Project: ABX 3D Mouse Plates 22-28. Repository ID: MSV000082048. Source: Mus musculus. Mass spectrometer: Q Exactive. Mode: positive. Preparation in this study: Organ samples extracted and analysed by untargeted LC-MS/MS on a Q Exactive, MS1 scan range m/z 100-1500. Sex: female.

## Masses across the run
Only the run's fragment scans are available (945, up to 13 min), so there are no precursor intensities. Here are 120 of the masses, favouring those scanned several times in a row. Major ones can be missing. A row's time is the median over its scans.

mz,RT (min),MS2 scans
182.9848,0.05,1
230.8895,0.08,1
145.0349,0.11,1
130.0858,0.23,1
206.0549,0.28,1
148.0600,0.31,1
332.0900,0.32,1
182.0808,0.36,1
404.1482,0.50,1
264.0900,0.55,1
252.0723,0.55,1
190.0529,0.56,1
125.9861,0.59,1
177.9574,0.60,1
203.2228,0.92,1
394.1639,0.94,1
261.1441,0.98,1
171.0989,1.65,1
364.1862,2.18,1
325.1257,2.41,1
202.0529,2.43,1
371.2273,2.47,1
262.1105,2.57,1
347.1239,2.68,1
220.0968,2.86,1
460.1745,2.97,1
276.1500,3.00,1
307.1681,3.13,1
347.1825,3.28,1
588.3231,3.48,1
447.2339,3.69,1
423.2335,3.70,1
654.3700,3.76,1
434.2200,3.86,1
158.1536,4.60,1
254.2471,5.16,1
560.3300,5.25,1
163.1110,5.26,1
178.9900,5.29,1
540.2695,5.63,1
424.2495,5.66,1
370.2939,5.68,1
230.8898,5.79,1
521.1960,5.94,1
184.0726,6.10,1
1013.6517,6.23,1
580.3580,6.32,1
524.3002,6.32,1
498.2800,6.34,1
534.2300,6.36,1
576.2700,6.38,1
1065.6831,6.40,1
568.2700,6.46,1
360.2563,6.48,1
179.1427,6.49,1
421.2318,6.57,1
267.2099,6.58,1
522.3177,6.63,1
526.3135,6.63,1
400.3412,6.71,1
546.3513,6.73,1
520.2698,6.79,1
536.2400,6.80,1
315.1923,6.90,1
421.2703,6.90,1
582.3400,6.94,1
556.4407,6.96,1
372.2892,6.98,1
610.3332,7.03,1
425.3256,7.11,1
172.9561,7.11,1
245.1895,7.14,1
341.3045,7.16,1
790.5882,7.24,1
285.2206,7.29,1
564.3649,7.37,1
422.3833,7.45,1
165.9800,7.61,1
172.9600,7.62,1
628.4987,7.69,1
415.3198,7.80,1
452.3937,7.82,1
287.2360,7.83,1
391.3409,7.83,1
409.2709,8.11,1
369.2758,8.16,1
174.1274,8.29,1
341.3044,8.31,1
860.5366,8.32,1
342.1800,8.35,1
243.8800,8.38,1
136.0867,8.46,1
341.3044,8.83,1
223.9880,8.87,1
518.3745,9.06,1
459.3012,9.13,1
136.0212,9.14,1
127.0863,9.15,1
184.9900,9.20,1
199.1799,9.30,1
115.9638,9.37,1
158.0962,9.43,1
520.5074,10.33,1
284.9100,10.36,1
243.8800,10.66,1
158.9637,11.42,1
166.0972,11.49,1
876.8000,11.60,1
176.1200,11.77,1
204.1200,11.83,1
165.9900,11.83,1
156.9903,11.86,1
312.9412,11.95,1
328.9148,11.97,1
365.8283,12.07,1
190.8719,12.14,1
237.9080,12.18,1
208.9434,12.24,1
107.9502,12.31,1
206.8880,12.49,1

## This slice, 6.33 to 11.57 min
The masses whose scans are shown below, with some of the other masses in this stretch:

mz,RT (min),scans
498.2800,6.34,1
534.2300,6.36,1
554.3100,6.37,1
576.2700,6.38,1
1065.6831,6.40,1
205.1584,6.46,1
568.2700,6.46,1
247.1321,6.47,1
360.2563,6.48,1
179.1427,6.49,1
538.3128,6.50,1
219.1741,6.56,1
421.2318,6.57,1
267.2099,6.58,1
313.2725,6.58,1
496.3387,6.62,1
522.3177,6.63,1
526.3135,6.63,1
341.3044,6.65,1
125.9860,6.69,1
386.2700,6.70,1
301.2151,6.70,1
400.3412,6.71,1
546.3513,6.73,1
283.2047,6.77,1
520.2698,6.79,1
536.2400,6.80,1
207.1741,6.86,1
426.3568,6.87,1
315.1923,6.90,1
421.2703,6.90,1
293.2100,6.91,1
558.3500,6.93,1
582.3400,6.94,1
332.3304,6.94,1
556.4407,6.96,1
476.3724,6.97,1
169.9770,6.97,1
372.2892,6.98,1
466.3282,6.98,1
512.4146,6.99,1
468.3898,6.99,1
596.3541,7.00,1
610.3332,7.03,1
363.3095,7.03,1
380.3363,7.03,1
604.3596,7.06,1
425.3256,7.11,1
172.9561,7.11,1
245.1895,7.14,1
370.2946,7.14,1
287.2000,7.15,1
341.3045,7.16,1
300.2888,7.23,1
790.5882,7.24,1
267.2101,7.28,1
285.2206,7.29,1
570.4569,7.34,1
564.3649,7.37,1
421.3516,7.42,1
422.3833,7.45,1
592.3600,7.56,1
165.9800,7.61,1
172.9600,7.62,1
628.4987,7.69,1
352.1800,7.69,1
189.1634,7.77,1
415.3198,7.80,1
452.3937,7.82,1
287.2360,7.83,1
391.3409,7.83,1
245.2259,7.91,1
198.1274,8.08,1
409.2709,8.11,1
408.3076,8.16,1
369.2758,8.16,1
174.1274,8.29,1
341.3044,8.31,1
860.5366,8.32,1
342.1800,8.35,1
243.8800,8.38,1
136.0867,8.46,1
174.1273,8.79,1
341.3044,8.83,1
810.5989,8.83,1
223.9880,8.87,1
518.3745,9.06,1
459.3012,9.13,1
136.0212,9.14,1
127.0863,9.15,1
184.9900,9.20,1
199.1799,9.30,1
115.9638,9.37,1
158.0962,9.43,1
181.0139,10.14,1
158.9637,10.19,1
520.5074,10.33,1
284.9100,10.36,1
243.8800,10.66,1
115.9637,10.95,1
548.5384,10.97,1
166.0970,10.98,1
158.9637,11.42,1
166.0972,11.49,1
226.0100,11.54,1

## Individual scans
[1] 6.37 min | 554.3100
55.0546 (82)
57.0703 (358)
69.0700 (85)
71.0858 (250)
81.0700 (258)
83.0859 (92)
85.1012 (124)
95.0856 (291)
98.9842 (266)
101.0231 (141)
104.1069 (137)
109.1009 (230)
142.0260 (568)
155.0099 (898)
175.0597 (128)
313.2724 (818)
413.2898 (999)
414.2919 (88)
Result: Ion formula C25H49NO10P+; adduct and structure open. Confidence 1.00. Class: Glycerophospholipids.
Annotated peaks: m/z 55.0546 C4H7+; m/z 57.0703 C4H9+; m/z 69.0700 C5H9+; m/z 71.0858 C5H11+; m/z 81.0700 C6H9+; m/z 83.0859 C6H11+; m/z 85.1012 C6H13+; m/z 95.0856 C7H11+; m/z 98.9842 H4O4P+; m/z 101.0231 C4H5O3+; m/z 104.1069 C5H14NO+; m/z 109.1009 C8H13+; m/z 142.0260 C2H9NO4P+; m/z 155.0099 C3H8O5P+; m/z 175.0597 C7H11O5+; m/z 313.2724 C19H37O3+; m/z 413.2898 C23H41O6+

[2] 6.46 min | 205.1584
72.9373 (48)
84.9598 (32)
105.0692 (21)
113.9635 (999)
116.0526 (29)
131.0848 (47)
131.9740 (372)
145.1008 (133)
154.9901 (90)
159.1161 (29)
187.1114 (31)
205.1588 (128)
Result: Ion formula C14H21O+; adduct and structure open. Much of the strong signal is not assigned to this ion.

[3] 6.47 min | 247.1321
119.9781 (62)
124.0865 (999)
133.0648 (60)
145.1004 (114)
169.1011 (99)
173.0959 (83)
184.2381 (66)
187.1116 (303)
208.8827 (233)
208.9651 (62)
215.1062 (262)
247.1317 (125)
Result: Ion formula probably C15H19O3+. Much of the strong signal is not assigned to this ion.

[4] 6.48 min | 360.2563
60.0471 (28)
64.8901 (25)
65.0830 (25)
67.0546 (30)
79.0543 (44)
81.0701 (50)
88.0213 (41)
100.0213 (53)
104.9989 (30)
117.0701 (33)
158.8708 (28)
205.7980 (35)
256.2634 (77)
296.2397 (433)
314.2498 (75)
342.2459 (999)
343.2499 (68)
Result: Likely formula C19H37NO3S ([M+H]+, ion C19H38NO3S+). Confidence 0.92. Class: Carboxylic acids and derivatives.
Annotated peaks: m/z 79.0543 C6H7+; m/z 81.0701 C6H9+; m/z 88.0213 C3H6NS+; m/z 100.0213 C4H6NS+; m/z 256.2634 C16H34NO+; m/z 296.2397 C18H34NS+ (CH2O2 + H2O lost); m/z 314.2498 C18H36NOS+ (CH2O2 lost); m/z 342.2459 C19H36NO2S+ (H2O lost)

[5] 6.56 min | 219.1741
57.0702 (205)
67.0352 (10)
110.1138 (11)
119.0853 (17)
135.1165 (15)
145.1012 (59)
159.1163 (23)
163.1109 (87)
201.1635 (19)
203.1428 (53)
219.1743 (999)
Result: Ion formula C15H23O+; adduct and structure open. Confidence 1.00.
Annotated peaks: m/z 57.0702 C4H9+; m/z 119.0853 C9H11+; m/z 135.1165 C10H15+ (C5H8O lost); m/z 145.1012 C11H13+ (C4H10O lost); m/z 159.1163 C12H15+ (C3H8O lost); m/z 163.1109 C11H15O+ (C4H8 lost); m/z 201.1635 C15H21+ (H2O lost); m/z 203.1428 C14H19O+ (CH4 lost); m/z 219.1743 C15H23O+ (precursor)

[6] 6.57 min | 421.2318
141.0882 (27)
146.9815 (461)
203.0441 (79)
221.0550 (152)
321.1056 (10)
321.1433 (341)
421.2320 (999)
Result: Likely formula C18H39O7P ([M+Na]+, ion C18H39NaO7P+). Confidence 1.00. Class: Organic phosphoric acids and derivatives.
Structure candidates for C18H39O7P [M+Na]+, most likely first: 0.17 Tri(butoxyethyl)phosphate, CCCCOCCOP(=O)(OCCOCCCC)OCCOCCCC; 0.83 other
Annotated peaks: m/z 141.0882 C6H14NaO2+; m/z 146.9815 C2H5NaO4P+; m/z 203.0441 C6H13NaO4P+; m/z 221.0550 C6H15NaO5P+; m/z 321.1433 C12H27NaO6P+; m/z 421.2320 C18H39NaO7P+ (precursor)

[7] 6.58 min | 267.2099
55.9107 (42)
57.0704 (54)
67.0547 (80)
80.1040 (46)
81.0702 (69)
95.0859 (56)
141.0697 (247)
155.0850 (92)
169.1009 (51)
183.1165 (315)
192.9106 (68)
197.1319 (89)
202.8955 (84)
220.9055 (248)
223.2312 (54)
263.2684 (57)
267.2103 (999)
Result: Ion formula C20H27+; adduct and structure open. Confidence 0.98.
Annotated peaks: m/z 57.0704 C4H9+; m/z 67.0547 C5H7+; m/z 81.0702 C6H9+; m/z 95.0859 C7H11+; m/z 141.0697 C11H9+; m/z 155.0850 C12H11+; m/z 169.1009 C13H13+ (C7H14 lost); m/z 183.1165 C14H15+ (C6H12 lost); m/z 197.1319 C15H17+ (C5H10 lost); m/z 267.2103 C20H27+ (precursor)

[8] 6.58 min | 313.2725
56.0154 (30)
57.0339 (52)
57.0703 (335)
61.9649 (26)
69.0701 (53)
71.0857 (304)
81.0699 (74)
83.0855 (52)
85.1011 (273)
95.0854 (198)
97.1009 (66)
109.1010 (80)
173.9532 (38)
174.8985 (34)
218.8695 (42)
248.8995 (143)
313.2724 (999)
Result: Ion formula C19H37O3+; adduct and structure open. Confidence 1.00. Class: Glycerolipids.
Annotated peaks: m/z 57.0339 C3H5O+; m/z 57.0703 C4H9+; m/z 69.0701 C5H9+; m/z 71.0857 C5H11+; m/z 81.0699 C6H9+; m/z 83.0855 C6H11+; m/z 85.1011 C6H13+; m/z 95.0854 C7H11+; m/z 97.1009 C7H13+; m/z 109.1010 C8H13+; m/z 313.2724 C19H37O3+ (precursor)

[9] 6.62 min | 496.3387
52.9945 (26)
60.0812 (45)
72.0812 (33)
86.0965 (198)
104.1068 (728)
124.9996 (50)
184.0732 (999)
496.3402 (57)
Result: LPC 16:0, C24H50NO7P, [M+H]+; lysophosphatidylcholine by its class-specific fragments.
Annotated peaks: m/z 60.0812 C3H10N+; m/z 86.0965 C5H12N+; m/z 104.1068 C5H14NO+; m/z 124.9996 C2H6O4P+; m/z 184.0732 C5H15NO4P+; m/z 496.3402 C24H51NO7P+ (precursor)

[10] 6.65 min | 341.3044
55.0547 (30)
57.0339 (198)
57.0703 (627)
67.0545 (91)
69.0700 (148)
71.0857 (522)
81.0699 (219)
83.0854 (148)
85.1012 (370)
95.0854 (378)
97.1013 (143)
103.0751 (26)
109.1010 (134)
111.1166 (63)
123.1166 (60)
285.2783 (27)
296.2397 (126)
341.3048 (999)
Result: Ion formula C21H41O3+; adduct and structure open. Confidence 1.00. Class: Glycerolipids. Possibly formed in the source.
Annotated peaks: m/z 55.0547 C4H7+; m/z 57.0339 C3H5O+; m/z 57.0703 C4H9+; m/z 67.0545 C5H7+; m/z 69.0700 C5H9+; m/z 71.0857 C5H11+; m/z 81.0699 C6H9+; m/z 83.0854 C6H11+; m/z 85.1012 C6H13+; m/z 95.0854 C7H11+; m/z 97.1013 C7H13+; m/z 103.0751 C5H11O2+; m/z 109.1010 C8H13+; m/z 111.1166 C8H15+; m/z 123.1166 C9H15+; m/z 285.2783 C18H37O2+ (C3H4O lost); m/z 341.3048 C21H41O3+ (precursor)

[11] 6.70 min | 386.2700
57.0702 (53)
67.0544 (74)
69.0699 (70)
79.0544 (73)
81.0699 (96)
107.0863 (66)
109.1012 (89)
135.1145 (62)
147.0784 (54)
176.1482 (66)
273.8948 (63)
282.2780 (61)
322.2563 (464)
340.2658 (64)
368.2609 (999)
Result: Fragments with one fitting formula: 109.1012 C8H13+, 81.0699 C6H9+, 79.0544 C6H7+, 69.0699 C5H9+, 67.0544 C5H7+, 57.0702 C4H9+. Ranked ion formulas (unconfirmed): C21H40NO3S+, score 0.36.

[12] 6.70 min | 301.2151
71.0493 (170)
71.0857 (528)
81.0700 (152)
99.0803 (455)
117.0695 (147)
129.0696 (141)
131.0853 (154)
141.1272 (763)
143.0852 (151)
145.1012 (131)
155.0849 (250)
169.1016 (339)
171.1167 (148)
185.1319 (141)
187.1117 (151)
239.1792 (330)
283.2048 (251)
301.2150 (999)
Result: Ion formula C20H29O2+; adduct and structure open. Confidence 0.99.
Annotated peaks: m/z 71.0493 C4H7O+; m/z 71.0857 C5H11+; m/z 81.0700 C6H9+; m/z 99.0803 C6H11O+; m/z 117.0695 C9H9+; m/z 129.0696 C10H9+; m/z 131.0853 C10H11+; m/z 141.1272 C9H17O+; m/z 143.0852 C11H11+; m/z 145.1012 C11H13+; m/z 155.0849 C12H11+; m/z 169.1016 C13H13+; m/z 171.1167 C13H15+; m/z 185.1319 C14H17+; m/z 187.1117 C13H15O+; m/z 239.1792 C18H23+ (C2H6O2 lost); m/z 283.2048 C20H27O+ (H2O lost); m/z 301.2150 C20H29O2+ (precursor)

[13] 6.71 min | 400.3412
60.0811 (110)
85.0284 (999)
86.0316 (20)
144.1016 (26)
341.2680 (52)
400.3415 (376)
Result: Ion formula C23H46NO4+; adduct and structure open. Confidence 1.00. Class: Fatty Acyls.
Annotated peaks: m/z 60.0811 C3H10N+; m/z 85.0284 C4H5O2+; m/z 341.2680 C20H37O4+ (C3H9N lost); m/z 400.3415 C23H46NO4+ (precursor)

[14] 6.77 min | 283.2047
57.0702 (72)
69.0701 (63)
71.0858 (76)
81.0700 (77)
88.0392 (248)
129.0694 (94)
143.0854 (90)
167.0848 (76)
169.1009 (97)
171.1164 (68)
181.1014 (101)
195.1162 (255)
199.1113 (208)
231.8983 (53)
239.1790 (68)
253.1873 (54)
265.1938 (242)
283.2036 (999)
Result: Ion formula C20H27O+; adduct and structure open. Confidence 0.99.
Annotated peaks: m/z 57.0702 C4H9+; m/z 69.0701 C5H9+; m/z 71.0858 C5H11+; m/z 81.0700 C6H9+; m/z 129.0694 C10H9+; m/z 143.0854 C11H11+; m/z 167.0848 C13H11+; m/z 169.1009 C13H13+; m/z 171.1164 C13H15+; m/z 181.1014 C14H13+; m/z 195.1162 C15H15+ (C5H12O lost); m/z 199.1113 C14H15O+ (C6H12 lost); m/z 239.1790 C18H23+ (C2H4O lost); m/z 265.1938 C20H25+ (H2O lost); m/z 283.2036 C20H27O+ (precursor)

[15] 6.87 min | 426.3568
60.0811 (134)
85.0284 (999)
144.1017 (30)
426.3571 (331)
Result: Ion formula C25H48NO4+; adduct and structure open. Confidence 1.00. Class: Fatty Acyls.
Annotated peaks: m/z 60.0811 C3H10N+; m/z 85.0284 C4H5O2+; m/z 426.3571 C25H48NO4+ (precursor)

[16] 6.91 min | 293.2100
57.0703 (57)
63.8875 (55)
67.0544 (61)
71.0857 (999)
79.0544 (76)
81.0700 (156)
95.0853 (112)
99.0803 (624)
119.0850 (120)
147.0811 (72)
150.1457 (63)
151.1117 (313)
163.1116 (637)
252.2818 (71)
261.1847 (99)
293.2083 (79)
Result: Ion formula C18H29O3+; adduct and structure open. Confidence 0.99.
Annotated peaks: m/z 57.0703 C4H9+; m/z 67.0544 C5H7+; m/z 71.0857 C5H11+; m/z 79.0544 C6H7+; m/z 81.0700 C6H9+; m/z 95.0853 C7H11+; m/z 99.0803 C6H11O+; m/z 119.0850 C9H11+; m/z 147.0811 C10H11O+; m/z 151.1117 C10H15O+; m/z 163.1116 C11H15O+; m/z 261.1847 C17H25O2+ (CH4O lost); m/z 293.2083 C18H29O3+ (precursor)

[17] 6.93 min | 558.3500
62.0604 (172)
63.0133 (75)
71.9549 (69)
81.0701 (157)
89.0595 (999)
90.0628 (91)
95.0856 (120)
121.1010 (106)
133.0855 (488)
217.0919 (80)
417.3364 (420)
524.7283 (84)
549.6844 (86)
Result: Fragments with one fitting formula: 133.0855 C6H13O3+, 121.1010 C9H13+, 95.0856 C7H11+, 89.0595 C4H9O2+, 81.0701 C6H9+, 62.0604 C2H8NO+.

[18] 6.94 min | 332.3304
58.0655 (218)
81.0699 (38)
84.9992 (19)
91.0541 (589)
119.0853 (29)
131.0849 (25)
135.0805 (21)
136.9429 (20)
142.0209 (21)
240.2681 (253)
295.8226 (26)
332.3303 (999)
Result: [M]+ of C23H42N: Benzyl-dimethyl-tetradecylammonium, CCCCCCCCCCCCCC[N+](C)(C)Cc1ccccc1, or an isomer much like it. Confidence 0.95.
Annotated peaks: m/z 58.0655 C3H8N+; m/z 81.0699 C6H9+; m/z 91.0541 C7H7+; m/z 119.0853 C9H11+; m/z 131.0849 C10H11+; m/z 240.2681 C16H34N+ (C7H8 lost); m/z 332.3303 C23H42N+ (precursor)

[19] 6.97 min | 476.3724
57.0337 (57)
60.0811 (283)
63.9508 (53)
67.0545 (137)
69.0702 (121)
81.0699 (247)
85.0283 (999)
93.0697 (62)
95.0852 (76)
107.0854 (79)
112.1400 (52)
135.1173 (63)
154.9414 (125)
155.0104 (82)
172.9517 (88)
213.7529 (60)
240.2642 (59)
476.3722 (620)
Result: Ion formula C29H50NO4+; adduct and structure open. Confidence 1.00. Class: Fatty Acyls.
Annotated peaks: m/z 57.0337 C3H5O+; m/z 60.0811 C3H10N+; m/z 67.0545 C5H7+; m/z 69.0702 C5H9+; m/z 81.0699 C6H9+; m/z 85.0283 C4H5O2+; m/z 93.0697 C7H9+; m/z 95.0852 C7H11+; m/z 107.0854 C8H11+; m/z 135.1173 C10H15+; m/z 476.3722 C29H50NO4+ (precursor)

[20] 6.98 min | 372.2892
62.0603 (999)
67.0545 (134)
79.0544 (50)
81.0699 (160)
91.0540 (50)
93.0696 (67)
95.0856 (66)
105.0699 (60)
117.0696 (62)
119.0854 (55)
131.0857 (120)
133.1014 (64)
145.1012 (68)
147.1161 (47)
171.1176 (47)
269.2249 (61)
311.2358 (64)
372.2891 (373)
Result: [M+H]+ of NAE 22:6, C24H37NO2 (rule-based lipid annotation). The chain is known only by its carbons and double bonds.
Annotated peaks: m/z 62.0603 C2H8NO+; m/z 67.0545 C5H7+; m/z 79.0544 C6H7+; m/z 81.0699 C6H9+; m/z 91.0540 C7H7+; m/z 93.0696 C7H9+; m/z 95.0856 C7H11+; m/z 105.0699 C8H9+; m/z 117.0696 C9H9+; m/z 119.0854 C9H11+; m/z 131.0857 C10H11+; m/z 133.1014 C10H13+; m/z 145.1012 C11H13+; m/z 147.1161 C11H15+; m/z 311.2358 C22H31O+ (C2H7NO lost); m/z 372.2891 C24H38NO2+ (precursor)

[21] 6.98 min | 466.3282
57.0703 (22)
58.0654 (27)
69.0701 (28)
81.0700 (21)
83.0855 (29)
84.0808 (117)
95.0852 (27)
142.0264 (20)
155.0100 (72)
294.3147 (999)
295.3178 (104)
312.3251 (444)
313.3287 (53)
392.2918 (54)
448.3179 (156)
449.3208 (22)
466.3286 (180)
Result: Likely formula C23H48NO6P ([M+H]+, ion C23H49NO6P+). Confidence 0.96. Class: Glycerophospholipids.
Annotated peaks: m/z 84.0808 C5H10N+; m/z 155.0100 C3H8O5P+; m/z 294.3147 C20H40N+; m/z 312.3251 C20H42NO+; m/z 392.2918 C20H43NO4P+ (C3H6O2 lost); m/z 448.3179 C23H47NO5P+ (H2O lost); m/z 466.3286 C23H49NO6P+ (precursor)

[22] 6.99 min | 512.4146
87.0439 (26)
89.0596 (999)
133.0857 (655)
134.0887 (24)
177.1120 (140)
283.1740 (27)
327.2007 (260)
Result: Likely formula C26H54O8 ([M+NH4]+, ion C26H58NO8+). Confidence 0.96.
Annotated peaks: m/z 89.0596 C4H9O2+; m/z 133.0857 C6H13O3+; m/z 177.1120 C8H17O4+; m/z 327.2007 C14H31O8+

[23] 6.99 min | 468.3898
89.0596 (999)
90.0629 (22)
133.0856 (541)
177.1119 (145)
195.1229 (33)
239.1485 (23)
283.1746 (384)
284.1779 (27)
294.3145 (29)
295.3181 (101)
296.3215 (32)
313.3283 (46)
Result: Likely formula C24H50O7 ([M+NH4]+, ion C24H54NO7+). Confidence 0.90. Class: Organooxygen compounds.
Structure candidates for C24H50O7 [M+NH4]+, most likely first: 0.15 Hexaethylene glycol monododecyl ether, CCCCCCCCCCCCOCCOCCOCCOCCOCCOCCO; 0.05 CCCCCCCCCCC(C)OCCOCCOCCOCCOCCOCCO (in silico); 0.04 CCCCCCCC(CCCC)OCCOCCOCCOCCOCCOCCO; 0.76 other
Annotated peaks: m/z 283.1746 C12H27O7+

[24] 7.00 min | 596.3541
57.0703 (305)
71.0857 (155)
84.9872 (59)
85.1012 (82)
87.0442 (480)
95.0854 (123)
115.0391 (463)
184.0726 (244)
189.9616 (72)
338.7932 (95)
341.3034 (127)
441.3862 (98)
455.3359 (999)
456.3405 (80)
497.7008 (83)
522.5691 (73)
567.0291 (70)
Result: Ion formula C28H55NO10P+; adduct and structure open. Confidence 1.00. Class: Glycerophospholipids.
Annotated peaks: m/z 57.0703 C4H9+; m/z 71.0857 C5H11+; m/z 85.1012 C6H13+; m/z 87.0442 C4H7O2+; m/z 95.0854 C7H11+; m/z 115.0391 C5H7O3+; m/z 184.0726 C5H15NO4P+; m/z 341.3034 C21H41O3+; m/z 455.3359 C26H47O6+

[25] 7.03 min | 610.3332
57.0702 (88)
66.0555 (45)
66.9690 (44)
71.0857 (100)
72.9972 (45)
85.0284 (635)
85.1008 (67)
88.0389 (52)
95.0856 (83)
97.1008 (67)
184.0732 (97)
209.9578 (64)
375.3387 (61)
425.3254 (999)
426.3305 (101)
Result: Ion formula C28H53NO11P+; adduct and structure open. Confidence 0.98. Class: Glycerophospholipids.
Annotated peaks: m/z 57.0702 C4H9+; m/z 71.0857 C5H11+; m/z 85.0284 C4H5O2+; m/z 85.1008 C6H13+; m/z 88.0389 C3H6NO2+; m/z 95.0856 C7H11+; m/z 97.1008 C7H13+; m/z 184.0732 C5H15NO4P+; m/z 425.3254 C25H45O5+

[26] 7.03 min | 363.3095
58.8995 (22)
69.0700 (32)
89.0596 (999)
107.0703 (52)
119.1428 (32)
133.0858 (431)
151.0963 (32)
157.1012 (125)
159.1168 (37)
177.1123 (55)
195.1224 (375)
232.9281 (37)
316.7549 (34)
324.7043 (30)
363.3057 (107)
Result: Likely formula C20H42O5 ([M+H]+, ion C20H43O5+). Confidence 0.97. Class: Organooxygen compounds.
Annotated peaks: m/z 107.0703 C4H11O3+; m/z 195.1224 C8H19O5+; m/z 363.3057 C20H43O5+ (precursor)

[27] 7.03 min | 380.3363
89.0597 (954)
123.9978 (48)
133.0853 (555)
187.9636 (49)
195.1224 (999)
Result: Appears at about the same time as scan 26, and the two masses fit one molecule, C20H42O5, as [M+H]+ there and [M+NH4]+ here. Tentatively 3,6,9,12-Tetraoxatetracosan-1-ol, CCCCCCCCCCCCOCCOCCOCCOCCO or a related isomer (C20H42O5, [M+NH4]+). Confidence 0.68. Class: Organooxygen compounds.
Annotated peaks: m/z 195.1224 C8H19O5+

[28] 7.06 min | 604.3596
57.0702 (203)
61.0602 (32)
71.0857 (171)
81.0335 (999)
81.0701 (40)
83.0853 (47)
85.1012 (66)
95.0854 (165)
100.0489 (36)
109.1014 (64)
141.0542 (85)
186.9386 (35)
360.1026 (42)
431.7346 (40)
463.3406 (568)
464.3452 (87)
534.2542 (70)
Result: Ion formula C30H55NO9P+; adduct and structure open. Confidence 0.94.
Annotated peaks: m/z 57.0702 C4H9+; m/z 71.0857 C5H11+; m/z 81.0335 C5H5O+; m/z 81.0701 C6H9+; m/z 83.0853 C6H11+; m/z 85.1012 C6H13+; m/z 95.0854 C7H11+; m/z 109.1014 C8H13+; m/z 141.0542 C7H9O3+; m/z 463.3406 C28H47O5+

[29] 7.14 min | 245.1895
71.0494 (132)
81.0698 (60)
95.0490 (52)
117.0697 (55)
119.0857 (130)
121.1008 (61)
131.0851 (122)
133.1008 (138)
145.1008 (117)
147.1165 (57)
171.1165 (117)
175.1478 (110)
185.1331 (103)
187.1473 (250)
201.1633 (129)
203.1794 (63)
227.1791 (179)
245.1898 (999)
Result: Ion formula C17H25O+; adduct and structure open. Confidence 1.00.
Annotated peaks: m/z 71.0494 C4H7O+; m/z 81.0698 C6H9+; m/z 95.0490 C6H7O+; m/z 117.0697 C9H9+; m/z 119.0857 C9H11+; m/z 121.1008 C9H13+; m/z 131.0851 C10H11+; m/z 133.1008 C10H13+; m/z 145.1008 C11H13+; m/z 147.1165 C11H15+ (C6H10O lost); m/z 171.1165 C13H15+ (C4H10O lost); m/z 175.1478 C13H19+ (C4H6O lost); m/z 185.1331 C14H17+ (C3H8O lost); m/z 187.1473 C14H19+ (C3H6O lost); m/z 201.1633 C15H21+ (C2H4O lost); m/z 203.1794 C15H23+ (C2H2O lost); m/z 227.1791 C17H23+ (H2O lost); m/z 245.1898 C17H25O+ (precursor)

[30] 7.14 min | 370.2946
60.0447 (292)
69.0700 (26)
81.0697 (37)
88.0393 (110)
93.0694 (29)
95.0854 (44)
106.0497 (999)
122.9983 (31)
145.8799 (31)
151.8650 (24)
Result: Ion formula C21H40NO4+; adduct and structure open. Confidence 1.00. Class: Carboxylic acids and derivatives.
Annotated peaks: m/z 60.0447 C2H6NO+; m/z 88.0393 C3H6NO2+; m/z 95.0854 C7H11+; m/z 106.0497 C3H8NO3+

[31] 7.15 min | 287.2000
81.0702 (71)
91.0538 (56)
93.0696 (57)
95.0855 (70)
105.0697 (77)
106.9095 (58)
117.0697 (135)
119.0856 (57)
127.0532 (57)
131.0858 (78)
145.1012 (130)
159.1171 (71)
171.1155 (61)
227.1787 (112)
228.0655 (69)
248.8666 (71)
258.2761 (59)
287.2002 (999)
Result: Likely formula C19H26O2 ([M+H]+, ion C19H27O2+). Confidence 0.75.
Annotated peaks: m/z 81.0702 C6H9+; m/z 91.0538 C7H7+; m/z 93.0696 C7H9+; m/z 95.0855 C7H11+; m/z 105.0697 C8H9+; m/z 117.0697 C9H9+; m/z 119.0856 C9H11+; m/z 127.0532 C10H7+; m/z 131.0858 C10H11+; m/z 145.1012 C11H13+; m/z 159.1171 C12H15+; m/z 227.1787 C17H23+ (C2H4O2 lost); m/z 287.2002 C19H27O2+ (precursor)

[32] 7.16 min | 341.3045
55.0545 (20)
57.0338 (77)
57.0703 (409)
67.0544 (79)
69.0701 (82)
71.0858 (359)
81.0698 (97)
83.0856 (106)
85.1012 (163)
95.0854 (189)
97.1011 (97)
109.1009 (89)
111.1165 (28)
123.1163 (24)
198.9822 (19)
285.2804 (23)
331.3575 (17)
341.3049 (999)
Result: Ion formula C21H41O3+; adduct and structure open. Confidence 1.00. Class: Glycerolipids.
Annotated peaks: m/z 55.0545 C4H7+; m/z 57.0338 C3H5O+; m/z 57.0703 C4H9+; m/z 67.0544 C5H7+; m/z 69.0701 C5H9+; m/z 71.0858 C5H11+; m/z 81.0698 C6H9+; m/z 83.0856 C6H11+; m/z 85.1012 C6H13+; m/z 95.0854 C7H11+; m/z 97.1011 C7H13+; m/z 109.1009 C8H13+; m/z 111.1165 C8H15+; m/z 123.1163 C9H15+; m/z 341.3049 C21H41O3+ (precursor)

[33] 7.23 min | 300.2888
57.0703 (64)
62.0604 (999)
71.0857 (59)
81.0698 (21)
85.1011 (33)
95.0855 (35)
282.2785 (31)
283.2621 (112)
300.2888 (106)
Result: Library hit: Palmitoylethanolamide; C18H37NO2; [M+H]+; CCCCCCCCCCCCCCCC(=O)NCCO. In shorthand, NAE 16:0. The spectrum does not place double bonds or branches. Class: Organic acids and derivatives / Carboximidic acids and derivatives.
Annotated peaks: m/z 57.0703 C4H9+; m/z 62.0604 C2H8NO+; m/z 71.0857 C5H11+; m/z 81.0698 C6H9+; m/z 85.1011 C6H13+; m/z 95.0855 C7H11+; m/z 282.2785 C18H36NO+ (H2O lost); m/z 283.2621 C18H35O2+ (NH3 lost); m/z 300.2888 C18H38NO2+ (precursor)

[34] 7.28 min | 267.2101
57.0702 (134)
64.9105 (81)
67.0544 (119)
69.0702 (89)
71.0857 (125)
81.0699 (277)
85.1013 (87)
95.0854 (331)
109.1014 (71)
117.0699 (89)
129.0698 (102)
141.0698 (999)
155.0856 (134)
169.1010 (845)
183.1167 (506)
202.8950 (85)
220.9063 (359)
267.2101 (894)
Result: Ion formula C20H27+; adduct and structure open. Confidence 0.98.
Annotated peaks: m/z 57.0702 C4H9+; m/z 67.0544 C5H7+; m/z 69.0702 C5H9+; m/z 71.0857 C5H11+; m/z 81.0699 C6H9+; m/z 85.1013 C6H13+; m/z 95.0854 C7H11+; m/z 109.1014 C8H13+; m/z 117.0699 C9H9+; m/z 129.0698 C10H9+; m/z 141.0698 C11H9+; m/z 155.0856 C12H11+; m/z 169.1010 C13H13+ (C7H14 lost); m/z 183.1167 C14H15+ (C6H12 lost); m/z 267.2101 C20H27+ (precursor)

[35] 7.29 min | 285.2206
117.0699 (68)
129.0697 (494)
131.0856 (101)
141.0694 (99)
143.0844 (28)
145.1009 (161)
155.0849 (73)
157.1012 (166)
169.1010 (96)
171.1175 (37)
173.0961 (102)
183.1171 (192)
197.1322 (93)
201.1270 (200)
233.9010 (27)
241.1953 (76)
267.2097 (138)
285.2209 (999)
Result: Ion formula C20H29O+; adduct and structure open. Confidence 1.00.
Annotated peaks: m/z 117.0699 C9H9+; m/z 129.0697 C10H9+; m/z 131.0856 C10H11+; m/z 141.0694 C11H9+; m/z 143.0844 C11H11+; m/z 145.1009 C11H13+; m/z 155.0849 C12H11+; m/z 157.1012 C12H13+; m/z 169.1010 C13H13+; m/z 171.1175 C13H15+; m/z 173.0961 C12H13O+; m/z 183.1171 C14H15+; m/z 197.1322 C15H17+ (C5H12O lost); m/z 201.1270 C14H17O+ (C6H12 lost); m/z 241.1953 C18H25+ (C2H4O lost); m/z 267.2097 C20H27+ (H2O lost); m/z 285.2209 C20H29O+ (precursor)

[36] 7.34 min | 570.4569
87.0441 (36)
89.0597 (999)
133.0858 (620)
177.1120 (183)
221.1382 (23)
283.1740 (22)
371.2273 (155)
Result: Likely formula C29H60O9 ([M+NH4]+, ion C29H64NO9+). Confidence 0.96. Class: Organooxygen compounds.
Structure candidates for C29H60O9 [M+NH4]+, most likely first: 0.26 CCCCCCCCCCCC(C)OCCOCCOCCOCCOCCOCCOCCOCCO; 0.14 CCCCCCCCCCCCCOCCOCCOCCOCCOCCOCCOCCOCCO; 0.04 CCCCCCCCCCC(CC)OCCOCCOCCOCCOCCOCCOCCOCCO (in silico); 0.03 CCCCCCC(CCCCCC)OCCOCCOCCOCCOCCOCCOCCOCCO (in silico); 0.53 other
Annotated peaks: m/z 89.0597 C4H9O2+; m/z 133.0858 C6H13O3+; m/z 177.1120 C8H17O4+; m/z 371.2273 C16H35O9+

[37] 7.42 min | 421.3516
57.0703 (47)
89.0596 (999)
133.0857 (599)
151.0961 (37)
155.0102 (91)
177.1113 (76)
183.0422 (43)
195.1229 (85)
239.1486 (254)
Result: Likely formula C23H48O6 ([M+H]+, ion C23H49O6+). Confidence 0.95. Class: Organooxygen compounds.
Structure candidates for C23H48O6 [M+H]+, most likely first: 0.12 2-[2-[2-[2-(2-tridecoxyethoxy)ethoxy]ethoxy]ethoxy]ethanol, CCCCCCCCCCCCCOCCOCCOCCOCCOCCO; 0.03 CCCCCCCCCCCC(C)OCCOCCOCCOCCOCCO (in silico); 0.85 other
Annotated peaks: m/z 57.0703 C4H9+; m/z 195.1229 C8H19O5+; m/z 239.1486 C10H23O6+

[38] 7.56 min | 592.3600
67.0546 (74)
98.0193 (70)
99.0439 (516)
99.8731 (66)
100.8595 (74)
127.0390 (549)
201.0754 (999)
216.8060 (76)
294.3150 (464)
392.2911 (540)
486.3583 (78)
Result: Fragments with one fitting formula: 127.0390 C6H7O3+, 99.0439 C5H7O2+, 67.0546 C5H7+.

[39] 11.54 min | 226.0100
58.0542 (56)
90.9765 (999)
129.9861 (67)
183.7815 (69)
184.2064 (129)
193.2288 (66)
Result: Likely inorganic or metal-containing ion. Confidence 0.65.

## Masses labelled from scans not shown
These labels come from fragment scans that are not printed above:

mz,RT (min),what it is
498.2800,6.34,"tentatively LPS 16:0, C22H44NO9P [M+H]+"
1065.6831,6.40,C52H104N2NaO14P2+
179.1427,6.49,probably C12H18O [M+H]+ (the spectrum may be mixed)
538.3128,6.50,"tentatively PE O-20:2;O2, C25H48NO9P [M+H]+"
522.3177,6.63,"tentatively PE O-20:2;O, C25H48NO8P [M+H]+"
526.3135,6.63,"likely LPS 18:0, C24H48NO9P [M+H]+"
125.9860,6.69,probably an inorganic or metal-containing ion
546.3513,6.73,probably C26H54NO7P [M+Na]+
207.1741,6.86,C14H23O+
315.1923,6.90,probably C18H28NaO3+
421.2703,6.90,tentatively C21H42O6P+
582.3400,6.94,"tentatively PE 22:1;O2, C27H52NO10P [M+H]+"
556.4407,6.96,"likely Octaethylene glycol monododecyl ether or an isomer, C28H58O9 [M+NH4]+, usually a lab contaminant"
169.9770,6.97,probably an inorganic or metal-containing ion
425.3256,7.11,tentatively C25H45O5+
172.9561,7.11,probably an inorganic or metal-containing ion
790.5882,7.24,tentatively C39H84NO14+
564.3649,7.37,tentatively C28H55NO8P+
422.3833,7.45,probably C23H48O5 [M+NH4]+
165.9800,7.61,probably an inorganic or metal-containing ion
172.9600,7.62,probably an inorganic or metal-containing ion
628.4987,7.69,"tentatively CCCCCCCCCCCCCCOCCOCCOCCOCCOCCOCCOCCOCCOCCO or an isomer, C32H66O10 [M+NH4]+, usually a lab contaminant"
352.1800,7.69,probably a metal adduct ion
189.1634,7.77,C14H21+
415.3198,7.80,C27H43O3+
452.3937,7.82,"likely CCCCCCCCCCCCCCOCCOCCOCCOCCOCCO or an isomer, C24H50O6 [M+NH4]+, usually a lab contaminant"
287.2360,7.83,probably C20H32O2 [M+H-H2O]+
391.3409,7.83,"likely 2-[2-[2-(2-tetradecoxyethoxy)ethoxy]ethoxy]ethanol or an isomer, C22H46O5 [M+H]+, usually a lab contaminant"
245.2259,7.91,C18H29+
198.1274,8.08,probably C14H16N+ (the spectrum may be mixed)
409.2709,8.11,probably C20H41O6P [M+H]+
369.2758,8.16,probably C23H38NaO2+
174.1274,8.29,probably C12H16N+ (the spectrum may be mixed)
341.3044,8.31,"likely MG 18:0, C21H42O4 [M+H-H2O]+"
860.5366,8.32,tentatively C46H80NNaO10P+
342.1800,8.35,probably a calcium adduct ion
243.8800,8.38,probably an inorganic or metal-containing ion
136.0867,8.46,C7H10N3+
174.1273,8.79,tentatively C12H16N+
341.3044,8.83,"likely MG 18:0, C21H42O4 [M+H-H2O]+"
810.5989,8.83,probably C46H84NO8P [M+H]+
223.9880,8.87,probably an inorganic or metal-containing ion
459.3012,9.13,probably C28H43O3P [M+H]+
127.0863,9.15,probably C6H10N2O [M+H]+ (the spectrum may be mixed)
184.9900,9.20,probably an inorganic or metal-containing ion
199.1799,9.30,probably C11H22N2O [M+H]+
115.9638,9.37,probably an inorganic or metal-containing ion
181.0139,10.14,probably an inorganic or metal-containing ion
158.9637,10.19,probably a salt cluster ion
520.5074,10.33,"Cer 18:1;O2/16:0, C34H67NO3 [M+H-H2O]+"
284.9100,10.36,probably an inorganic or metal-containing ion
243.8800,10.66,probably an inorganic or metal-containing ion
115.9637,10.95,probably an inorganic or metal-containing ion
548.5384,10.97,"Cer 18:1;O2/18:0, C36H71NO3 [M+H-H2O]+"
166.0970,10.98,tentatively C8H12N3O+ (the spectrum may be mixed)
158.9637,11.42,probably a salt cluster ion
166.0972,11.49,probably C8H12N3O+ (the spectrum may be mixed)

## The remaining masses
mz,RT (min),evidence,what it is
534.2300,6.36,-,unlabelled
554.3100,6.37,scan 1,C25H49NO10P+
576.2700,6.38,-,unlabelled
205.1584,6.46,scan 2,probably C14H21O+ (the spectrum may be mixed)
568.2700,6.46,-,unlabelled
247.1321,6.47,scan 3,tentatively C15H19O3+ (the spectrum may be mixed)
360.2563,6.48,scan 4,probably C19H37NO3S [M+H]+
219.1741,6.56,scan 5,C15H23O+
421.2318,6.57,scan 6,probably C18H39O7P [M+Na]+
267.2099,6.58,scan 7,C20H27+
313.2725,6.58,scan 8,C19H37O3+
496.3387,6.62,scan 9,"LPC 16:0, C24H50NO7P [M+H]+"
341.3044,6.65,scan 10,C21H41O3+
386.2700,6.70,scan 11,unlabelled
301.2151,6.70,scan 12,C20H29O2+
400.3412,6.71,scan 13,C23H46NO4+
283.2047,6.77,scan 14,C20H27O+
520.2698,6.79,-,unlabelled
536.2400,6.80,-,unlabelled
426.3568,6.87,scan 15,C25H48NO4+
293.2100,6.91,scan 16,C18H29O3+
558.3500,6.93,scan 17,unlabelled
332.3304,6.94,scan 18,"Benzyl-dimethyl-tetradecylammonium or an isomer, C23H42N [M]+, usually a lab contaminant"
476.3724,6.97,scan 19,C29H50NO4+
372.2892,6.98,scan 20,"NAE 22:6, C24H37NO2 [M+H]+"
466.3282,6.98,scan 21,probably C23H48NO6P [M+H]+
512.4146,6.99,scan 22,"probably C26H54O8 [M+NH4]+, in a PEG-type series, so probably a contaminant"
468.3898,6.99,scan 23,"probably C24H50O7 [M+NH4]+, in a PEG-type series, so probably a contaminant"
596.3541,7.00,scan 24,C28H55NO10P+
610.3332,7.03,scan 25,C28H53NO11P+
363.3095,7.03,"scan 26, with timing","probably [M+H]+ of the molecule that gives 380.3363 (tentatively 3,6,9,12-Tetraoxatetracosan-1-ol or an isomer), usually a lab contaminant"
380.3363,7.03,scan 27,"tentatively 3,6,9,12-Tetraoxatetracosan-1-ol or an isomer, C20H42O5 [M+NH4]+, usually a lab contaminant"
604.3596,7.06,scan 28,C30H55NO9P+
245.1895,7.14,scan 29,C17H25O+
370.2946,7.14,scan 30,C21H40NO4+
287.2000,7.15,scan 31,probably C19H26O2 [M+H]+
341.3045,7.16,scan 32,C21H41O3+
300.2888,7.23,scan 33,"putatively Palmitoylethanolamide or an isomer, C18H37NO2 [M+H]+"
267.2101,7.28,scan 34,C20H27+
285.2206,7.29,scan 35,C20H29O+
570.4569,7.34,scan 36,"probably C29H60O9 [M+NH4]+, in a PEG-type series, so probably a contaminant"
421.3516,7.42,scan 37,probably C23H48O6 [M+H]+
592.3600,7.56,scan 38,unlabelled
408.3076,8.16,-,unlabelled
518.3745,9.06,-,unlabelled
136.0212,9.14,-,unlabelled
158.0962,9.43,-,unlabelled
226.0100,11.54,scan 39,probably an inorganic or metal-containing ion

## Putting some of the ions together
- At 7.03 min, 2 masses probably come from one molecule, tentatively 3,6,9,12-Tetraoxatetracosan-1-ol or an isomer (C20H42O5), usually a lab contaminant: 380.3363 [M+NH4]+ and 363.3095 [M+H]+.